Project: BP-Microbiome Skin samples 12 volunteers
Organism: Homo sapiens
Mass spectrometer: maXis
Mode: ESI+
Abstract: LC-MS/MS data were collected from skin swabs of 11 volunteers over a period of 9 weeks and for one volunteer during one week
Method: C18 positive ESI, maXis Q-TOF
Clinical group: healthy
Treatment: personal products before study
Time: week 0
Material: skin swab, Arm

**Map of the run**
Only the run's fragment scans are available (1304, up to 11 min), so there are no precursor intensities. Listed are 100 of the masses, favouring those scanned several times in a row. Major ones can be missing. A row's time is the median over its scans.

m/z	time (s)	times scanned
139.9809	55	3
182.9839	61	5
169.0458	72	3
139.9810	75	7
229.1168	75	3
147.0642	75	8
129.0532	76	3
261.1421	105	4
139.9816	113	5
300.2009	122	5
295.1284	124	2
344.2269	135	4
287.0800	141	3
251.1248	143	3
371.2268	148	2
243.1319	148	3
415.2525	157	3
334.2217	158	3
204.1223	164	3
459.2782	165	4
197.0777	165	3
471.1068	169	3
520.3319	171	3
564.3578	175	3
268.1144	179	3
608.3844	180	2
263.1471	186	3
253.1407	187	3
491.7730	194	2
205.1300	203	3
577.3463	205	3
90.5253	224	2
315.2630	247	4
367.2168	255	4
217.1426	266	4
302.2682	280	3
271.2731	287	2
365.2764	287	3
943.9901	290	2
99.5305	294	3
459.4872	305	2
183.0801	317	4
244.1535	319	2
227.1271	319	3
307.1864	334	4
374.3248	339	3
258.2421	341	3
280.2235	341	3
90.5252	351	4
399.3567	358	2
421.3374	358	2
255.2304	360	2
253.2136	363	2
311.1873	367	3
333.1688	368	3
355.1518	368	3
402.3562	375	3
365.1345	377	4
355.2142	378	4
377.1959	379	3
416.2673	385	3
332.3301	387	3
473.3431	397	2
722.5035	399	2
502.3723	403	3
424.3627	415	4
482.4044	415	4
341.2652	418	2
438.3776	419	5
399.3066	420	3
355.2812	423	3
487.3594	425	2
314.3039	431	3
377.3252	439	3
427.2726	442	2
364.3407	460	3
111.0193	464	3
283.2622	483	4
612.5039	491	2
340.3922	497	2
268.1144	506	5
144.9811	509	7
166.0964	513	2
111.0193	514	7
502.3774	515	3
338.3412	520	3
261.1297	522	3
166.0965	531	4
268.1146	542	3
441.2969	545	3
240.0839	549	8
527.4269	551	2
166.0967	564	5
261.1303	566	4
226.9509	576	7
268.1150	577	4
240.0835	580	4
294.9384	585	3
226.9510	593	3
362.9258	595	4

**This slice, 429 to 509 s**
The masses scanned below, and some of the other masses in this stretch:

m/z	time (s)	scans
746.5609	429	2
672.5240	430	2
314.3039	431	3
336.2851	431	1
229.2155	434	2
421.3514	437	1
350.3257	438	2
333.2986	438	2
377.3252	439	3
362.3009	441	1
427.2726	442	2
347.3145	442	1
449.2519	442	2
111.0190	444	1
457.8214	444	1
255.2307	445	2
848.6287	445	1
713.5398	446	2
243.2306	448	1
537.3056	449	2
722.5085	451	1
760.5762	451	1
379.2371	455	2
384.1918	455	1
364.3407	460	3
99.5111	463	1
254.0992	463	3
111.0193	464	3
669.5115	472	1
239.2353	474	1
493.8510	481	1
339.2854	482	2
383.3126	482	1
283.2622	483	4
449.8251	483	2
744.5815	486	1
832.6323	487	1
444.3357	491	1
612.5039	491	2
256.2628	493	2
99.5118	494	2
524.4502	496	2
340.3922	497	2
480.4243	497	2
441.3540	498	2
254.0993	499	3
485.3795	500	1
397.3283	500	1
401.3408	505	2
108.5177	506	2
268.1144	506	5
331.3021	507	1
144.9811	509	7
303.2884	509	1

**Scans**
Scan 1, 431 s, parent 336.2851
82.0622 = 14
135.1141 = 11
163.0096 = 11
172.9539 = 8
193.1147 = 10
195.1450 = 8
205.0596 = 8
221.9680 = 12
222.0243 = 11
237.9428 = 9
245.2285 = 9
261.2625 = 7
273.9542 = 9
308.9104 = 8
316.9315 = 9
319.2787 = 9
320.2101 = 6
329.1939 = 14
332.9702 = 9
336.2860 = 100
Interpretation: Tentative composition C19H39NNaO2+. Another ion of the same compound would help confirm this.

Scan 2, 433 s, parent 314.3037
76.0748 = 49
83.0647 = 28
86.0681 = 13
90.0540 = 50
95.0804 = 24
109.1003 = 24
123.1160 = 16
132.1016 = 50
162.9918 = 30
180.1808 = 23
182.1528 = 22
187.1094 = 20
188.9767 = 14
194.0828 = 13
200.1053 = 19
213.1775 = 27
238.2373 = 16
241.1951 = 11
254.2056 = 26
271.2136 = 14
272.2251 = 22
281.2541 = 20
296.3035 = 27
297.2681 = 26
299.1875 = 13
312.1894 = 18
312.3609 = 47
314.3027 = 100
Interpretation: Tentative composition C19H40NO2+. A better scan would help confirm this. Much of the strong signal is not assigned to this ion.

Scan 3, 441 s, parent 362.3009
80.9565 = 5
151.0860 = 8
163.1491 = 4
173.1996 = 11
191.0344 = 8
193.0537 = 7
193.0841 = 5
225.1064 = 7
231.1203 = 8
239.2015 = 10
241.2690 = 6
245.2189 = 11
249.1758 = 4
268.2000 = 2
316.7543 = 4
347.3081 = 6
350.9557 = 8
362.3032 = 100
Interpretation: Tentative composition C21H41NNaO2+. Another ion of the same compound would help confirm this.

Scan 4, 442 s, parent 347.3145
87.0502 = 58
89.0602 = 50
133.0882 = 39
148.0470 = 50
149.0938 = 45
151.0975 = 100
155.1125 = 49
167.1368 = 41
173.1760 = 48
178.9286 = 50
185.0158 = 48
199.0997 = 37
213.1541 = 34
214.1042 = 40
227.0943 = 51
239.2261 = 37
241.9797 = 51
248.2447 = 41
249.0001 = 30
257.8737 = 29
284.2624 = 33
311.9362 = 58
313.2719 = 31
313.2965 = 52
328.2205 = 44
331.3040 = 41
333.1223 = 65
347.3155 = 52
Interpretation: Tentative composition C20H43O4+. A better scan would help confirm this. Much of the strong signal is not assigned to this ion.

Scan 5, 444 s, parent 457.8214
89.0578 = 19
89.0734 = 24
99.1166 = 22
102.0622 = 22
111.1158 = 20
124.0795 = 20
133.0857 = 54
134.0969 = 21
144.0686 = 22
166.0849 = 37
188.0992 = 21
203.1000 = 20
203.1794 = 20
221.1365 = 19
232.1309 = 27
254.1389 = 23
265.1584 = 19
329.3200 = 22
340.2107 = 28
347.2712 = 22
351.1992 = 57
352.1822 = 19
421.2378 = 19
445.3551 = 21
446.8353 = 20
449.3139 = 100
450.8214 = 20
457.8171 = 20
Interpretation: Small ions: 134.0969 C9H12N+, 111.1158 C8H15+, 99.1166 C7H15+.

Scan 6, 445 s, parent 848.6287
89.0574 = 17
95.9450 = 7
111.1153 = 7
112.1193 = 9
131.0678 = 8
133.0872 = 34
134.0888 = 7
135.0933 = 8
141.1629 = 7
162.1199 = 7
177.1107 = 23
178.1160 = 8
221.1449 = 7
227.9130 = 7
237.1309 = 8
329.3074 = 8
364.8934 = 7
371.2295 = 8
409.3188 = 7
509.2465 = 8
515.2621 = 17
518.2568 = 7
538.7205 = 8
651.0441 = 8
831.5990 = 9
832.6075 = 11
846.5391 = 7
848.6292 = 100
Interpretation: Losses from the precursor: NH3 to 831.5990. Small ions: 141.1629 C10H21+, 111.1153 C8H15+.

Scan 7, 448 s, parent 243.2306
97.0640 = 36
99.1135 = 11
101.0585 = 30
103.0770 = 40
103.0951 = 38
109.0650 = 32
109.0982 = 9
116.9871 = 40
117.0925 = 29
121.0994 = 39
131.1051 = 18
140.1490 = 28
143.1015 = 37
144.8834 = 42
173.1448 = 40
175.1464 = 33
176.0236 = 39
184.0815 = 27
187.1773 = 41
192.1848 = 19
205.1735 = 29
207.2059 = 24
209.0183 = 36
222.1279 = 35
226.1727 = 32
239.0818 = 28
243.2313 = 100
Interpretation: Tentative composition C15H31O2+. A better scan would help confirm this. Much of the strong signal is not assigned to this ion.

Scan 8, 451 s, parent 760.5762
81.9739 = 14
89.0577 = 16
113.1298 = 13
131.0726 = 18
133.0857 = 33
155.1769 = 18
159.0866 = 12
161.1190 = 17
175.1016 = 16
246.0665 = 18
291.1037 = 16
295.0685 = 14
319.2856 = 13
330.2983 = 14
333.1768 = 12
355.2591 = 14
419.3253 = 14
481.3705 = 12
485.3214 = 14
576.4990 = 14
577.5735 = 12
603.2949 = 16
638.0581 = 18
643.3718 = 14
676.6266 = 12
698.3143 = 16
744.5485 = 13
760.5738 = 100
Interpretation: Tentative composition C38H82NO13+. A better scan would help confirm this.

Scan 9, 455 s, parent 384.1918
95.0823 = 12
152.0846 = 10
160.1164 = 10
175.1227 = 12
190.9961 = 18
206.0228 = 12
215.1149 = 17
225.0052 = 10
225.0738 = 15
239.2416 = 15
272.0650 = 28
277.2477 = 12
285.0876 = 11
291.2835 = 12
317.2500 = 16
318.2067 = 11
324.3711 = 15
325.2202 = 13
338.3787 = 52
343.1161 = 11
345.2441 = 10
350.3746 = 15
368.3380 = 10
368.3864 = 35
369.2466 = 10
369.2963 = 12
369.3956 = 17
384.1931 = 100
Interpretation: Ion formula C24H27NNaO2+; adduct and structure open. Another ion of the same compound would help confirm this.

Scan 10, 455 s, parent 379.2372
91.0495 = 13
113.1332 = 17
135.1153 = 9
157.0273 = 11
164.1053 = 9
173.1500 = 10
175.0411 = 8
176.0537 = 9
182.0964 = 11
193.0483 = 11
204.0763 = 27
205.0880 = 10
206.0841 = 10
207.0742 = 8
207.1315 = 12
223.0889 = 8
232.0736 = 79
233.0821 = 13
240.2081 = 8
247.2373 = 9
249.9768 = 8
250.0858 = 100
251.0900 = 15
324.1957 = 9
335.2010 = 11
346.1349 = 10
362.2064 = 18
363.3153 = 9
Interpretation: Likely Octocrylene, CCCCC(CC)COC(=O)C(C#N)=C(c1ccccc1)c1ccccc1 or a close isomer (C24H27NO2, [M+NH4]+).
Fragment ions:
  91.0495: C2H7N2O2+
  113.1332: C8H17+
  135.1153: C10H15+
  164.1053: C10H14NO+
  182.0964: C13H12N+ (loss of C11H19NO2)
  250.0858: C16H12NO2+ (loss of C8H19N)
  324.1957: C21H26NO2+ (loss of C3H5N)
  335.2010: C23H27O2+ (loss of CH4N2)
Candidates for C24H27NO2 [M+NH4]+, with the chance of each:
  0.32 Octocrylene, CCCCC(CC)COC(=O)C(C#N)=C(c1ccccc1)c1ccccc1
  0.68 not listed

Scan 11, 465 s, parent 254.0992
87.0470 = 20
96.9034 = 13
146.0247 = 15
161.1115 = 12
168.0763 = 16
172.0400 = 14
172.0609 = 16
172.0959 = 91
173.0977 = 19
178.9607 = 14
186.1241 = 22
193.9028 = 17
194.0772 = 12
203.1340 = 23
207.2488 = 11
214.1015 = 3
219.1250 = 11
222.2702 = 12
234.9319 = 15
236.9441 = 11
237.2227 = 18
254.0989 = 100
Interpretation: Tentative composition C10H17NNaO5+. A better scan would help confirm this.

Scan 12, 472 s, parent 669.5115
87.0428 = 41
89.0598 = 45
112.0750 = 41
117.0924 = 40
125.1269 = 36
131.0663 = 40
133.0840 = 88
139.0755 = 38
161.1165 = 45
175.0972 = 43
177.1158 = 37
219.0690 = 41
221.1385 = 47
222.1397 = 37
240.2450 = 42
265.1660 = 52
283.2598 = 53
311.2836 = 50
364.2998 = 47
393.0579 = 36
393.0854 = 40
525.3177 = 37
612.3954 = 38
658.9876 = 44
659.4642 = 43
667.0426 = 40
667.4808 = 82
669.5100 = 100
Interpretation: Tentative composition C35H73O11+. Another ion of the same compound would help confirm this. Much of the strong signal is not assigned to this ion.

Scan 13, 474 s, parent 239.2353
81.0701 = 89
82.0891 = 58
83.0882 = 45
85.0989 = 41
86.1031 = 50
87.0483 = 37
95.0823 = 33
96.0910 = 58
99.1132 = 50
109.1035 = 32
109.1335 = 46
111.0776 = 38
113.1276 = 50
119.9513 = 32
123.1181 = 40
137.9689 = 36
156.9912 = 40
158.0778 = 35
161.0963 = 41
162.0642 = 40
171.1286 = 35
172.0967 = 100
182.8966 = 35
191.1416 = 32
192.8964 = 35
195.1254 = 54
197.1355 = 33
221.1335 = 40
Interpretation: Tentative composition C16H31O+. A better scan would help confirm this. Much of the strong signal is not assigned to this ion.

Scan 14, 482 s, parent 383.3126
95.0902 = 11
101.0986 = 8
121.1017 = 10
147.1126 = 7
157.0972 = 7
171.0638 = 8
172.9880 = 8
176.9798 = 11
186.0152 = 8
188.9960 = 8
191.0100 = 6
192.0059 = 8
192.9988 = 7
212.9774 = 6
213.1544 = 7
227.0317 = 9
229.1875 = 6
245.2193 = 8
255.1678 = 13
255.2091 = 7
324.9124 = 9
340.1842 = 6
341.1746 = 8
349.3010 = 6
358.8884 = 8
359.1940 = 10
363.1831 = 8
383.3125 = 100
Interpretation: Tentative composition C21H44NaO4+. Another ion of the same compound would help confirm this.

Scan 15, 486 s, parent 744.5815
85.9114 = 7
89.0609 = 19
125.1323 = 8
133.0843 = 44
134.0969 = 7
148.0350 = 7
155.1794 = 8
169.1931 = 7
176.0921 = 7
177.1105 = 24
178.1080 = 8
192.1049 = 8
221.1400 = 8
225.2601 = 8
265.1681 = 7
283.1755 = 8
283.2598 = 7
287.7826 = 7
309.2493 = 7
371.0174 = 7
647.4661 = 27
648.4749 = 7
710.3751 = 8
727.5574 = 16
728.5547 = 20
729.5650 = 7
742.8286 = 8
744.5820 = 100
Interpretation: Tentative composition C38H82NO12+.

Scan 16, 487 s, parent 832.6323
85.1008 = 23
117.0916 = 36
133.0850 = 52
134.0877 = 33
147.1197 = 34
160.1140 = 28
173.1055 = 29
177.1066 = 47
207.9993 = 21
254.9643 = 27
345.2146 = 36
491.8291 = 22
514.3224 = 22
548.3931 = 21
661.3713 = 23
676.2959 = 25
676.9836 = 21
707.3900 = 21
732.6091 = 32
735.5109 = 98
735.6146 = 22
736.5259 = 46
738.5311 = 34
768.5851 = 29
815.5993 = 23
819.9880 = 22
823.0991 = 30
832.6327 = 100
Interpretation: Losses from the precursor: NH3 to 815.5993. Small ions: 85.1008 C6H13+.

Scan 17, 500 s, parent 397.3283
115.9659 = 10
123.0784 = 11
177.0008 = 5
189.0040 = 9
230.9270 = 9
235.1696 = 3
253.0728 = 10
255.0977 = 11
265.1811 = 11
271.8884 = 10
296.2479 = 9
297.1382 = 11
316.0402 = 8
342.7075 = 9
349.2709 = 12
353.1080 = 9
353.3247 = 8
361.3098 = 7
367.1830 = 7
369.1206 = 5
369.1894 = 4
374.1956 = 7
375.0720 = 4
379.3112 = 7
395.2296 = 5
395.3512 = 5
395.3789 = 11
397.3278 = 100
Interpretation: Tentative composition C24H45O4+. A better scan would help confirm this.

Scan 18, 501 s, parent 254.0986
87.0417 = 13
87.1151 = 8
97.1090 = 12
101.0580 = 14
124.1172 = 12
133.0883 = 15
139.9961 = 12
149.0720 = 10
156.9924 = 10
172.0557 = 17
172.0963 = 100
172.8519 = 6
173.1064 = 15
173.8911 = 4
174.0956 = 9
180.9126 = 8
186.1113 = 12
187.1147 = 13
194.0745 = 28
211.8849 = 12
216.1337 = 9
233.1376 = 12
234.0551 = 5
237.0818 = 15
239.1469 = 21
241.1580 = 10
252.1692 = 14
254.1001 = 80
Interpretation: Ion formula C10H17NNaO5+; adduct and structure open. A better scan would help confirm this.

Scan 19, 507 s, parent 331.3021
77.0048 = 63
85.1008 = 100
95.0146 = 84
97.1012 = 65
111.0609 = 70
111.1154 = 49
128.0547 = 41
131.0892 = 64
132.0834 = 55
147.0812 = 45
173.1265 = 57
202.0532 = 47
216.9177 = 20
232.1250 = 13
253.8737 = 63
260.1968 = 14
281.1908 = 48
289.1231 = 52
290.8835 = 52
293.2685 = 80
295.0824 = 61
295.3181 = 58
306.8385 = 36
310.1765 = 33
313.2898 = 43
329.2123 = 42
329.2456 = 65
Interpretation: Losses from the precursor: H2O to 313.2898. Small ions: 111.1154 C8H15+, 97.1012 C7H13+, 85.1008 C6H13+.

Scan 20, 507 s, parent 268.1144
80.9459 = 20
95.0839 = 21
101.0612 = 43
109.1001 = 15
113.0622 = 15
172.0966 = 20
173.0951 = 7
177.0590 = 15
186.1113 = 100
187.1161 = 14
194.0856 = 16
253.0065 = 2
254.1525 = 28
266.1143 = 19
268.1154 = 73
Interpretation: Tentative composition C11H19NNaO5+. A better scan would help confirm this.

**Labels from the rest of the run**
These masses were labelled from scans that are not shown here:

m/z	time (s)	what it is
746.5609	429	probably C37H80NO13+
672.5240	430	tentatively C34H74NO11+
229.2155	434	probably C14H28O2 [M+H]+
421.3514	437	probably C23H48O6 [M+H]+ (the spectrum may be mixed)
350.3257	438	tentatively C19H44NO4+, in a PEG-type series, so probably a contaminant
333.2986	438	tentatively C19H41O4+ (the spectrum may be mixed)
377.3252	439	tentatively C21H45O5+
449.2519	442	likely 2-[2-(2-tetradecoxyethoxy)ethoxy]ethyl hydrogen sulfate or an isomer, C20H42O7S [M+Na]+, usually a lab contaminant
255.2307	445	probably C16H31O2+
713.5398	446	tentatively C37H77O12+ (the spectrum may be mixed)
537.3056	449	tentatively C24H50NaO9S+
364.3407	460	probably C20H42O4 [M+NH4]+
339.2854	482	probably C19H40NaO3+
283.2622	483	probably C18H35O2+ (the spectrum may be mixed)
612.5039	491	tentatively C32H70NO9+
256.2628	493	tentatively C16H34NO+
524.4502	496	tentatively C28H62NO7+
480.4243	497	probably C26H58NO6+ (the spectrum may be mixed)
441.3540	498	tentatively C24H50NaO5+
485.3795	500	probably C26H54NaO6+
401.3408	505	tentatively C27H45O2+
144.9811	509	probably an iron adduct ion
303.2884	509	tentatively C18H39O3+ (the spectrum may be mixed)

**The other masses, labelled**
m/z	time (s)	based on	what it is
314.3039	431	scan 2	tentatively C19H40NO2+ (the spectrum may be mixed)
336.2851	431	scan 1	tentatively C19H39NNaO2+
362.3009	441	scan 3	tentatively C21H41NNaO2+
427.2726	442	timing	probably [M+H]+ of the molecule that gives 449.2519 (C20H42O7S), usually a lab contaminant
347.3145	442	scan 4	tentatively C20H43O4+ (the spectrum may be mixed)
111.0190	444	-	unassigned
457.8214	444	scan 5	unassigned
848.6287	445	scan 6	unassigned
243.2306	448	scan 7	tentatively C15H31O2+ (the spectrum may be mixed)
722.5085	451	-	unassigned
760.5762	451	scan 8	tentatively C38H82NO13+
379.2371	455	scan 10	likely Octocrylene or an isomer, C24H27NO2 [M+NH4]+, usually a lab contaminant
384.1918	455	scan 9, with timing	probably [M+Na]+ of the molecule that gives 379.2371 (likely Octocrylene or an isomer), usually a lab contaminant
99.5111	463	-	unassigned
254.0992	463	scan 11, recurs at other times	tentatively C10H17NNaO5+ (perhaps background, or a peak's tail)
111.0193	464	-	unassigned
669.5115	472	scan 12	tentatively C35H73O11+ (the spectrum may be mixed)
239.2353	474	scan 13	tentatively C16H31O+ (the spectrum may be mixed)
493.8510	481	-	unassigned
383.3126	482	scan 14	tentatively C21H44NaO4+
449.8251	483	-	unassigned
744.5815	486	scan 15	tentatively C38H82NO12+
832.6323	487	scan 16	unassigned
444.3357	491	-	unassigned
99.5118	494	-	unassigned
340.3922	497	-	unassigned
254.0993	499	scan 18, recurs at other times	probably C10H17NNaO5+ (perhaps background, or a peak's tail)
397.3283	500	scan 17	tentatively C24H45O4+
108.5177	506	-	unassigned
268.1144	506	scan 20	tentatively C11H19NNaO5+
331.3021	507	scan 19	unassigned

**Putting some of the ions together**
- At 442 s, 2 masses probably come from one molecule, likely 2-[2-(2-tetradecoxyethoxy)ethoxy]ethyl hydrogen sulfate or an isomer (C20H42O7S), usually a lab contaminant: 449.2519 [M+Na]+ and 427.2726 [M+H]+.
- At 455 s, 2 masses probably come from one molecule, likely Octocrylene or an isomer (C24H27NO2), usually a lab contaminant: 379.2371 [M+NH4]+ and 384.1918 [M+Na]+.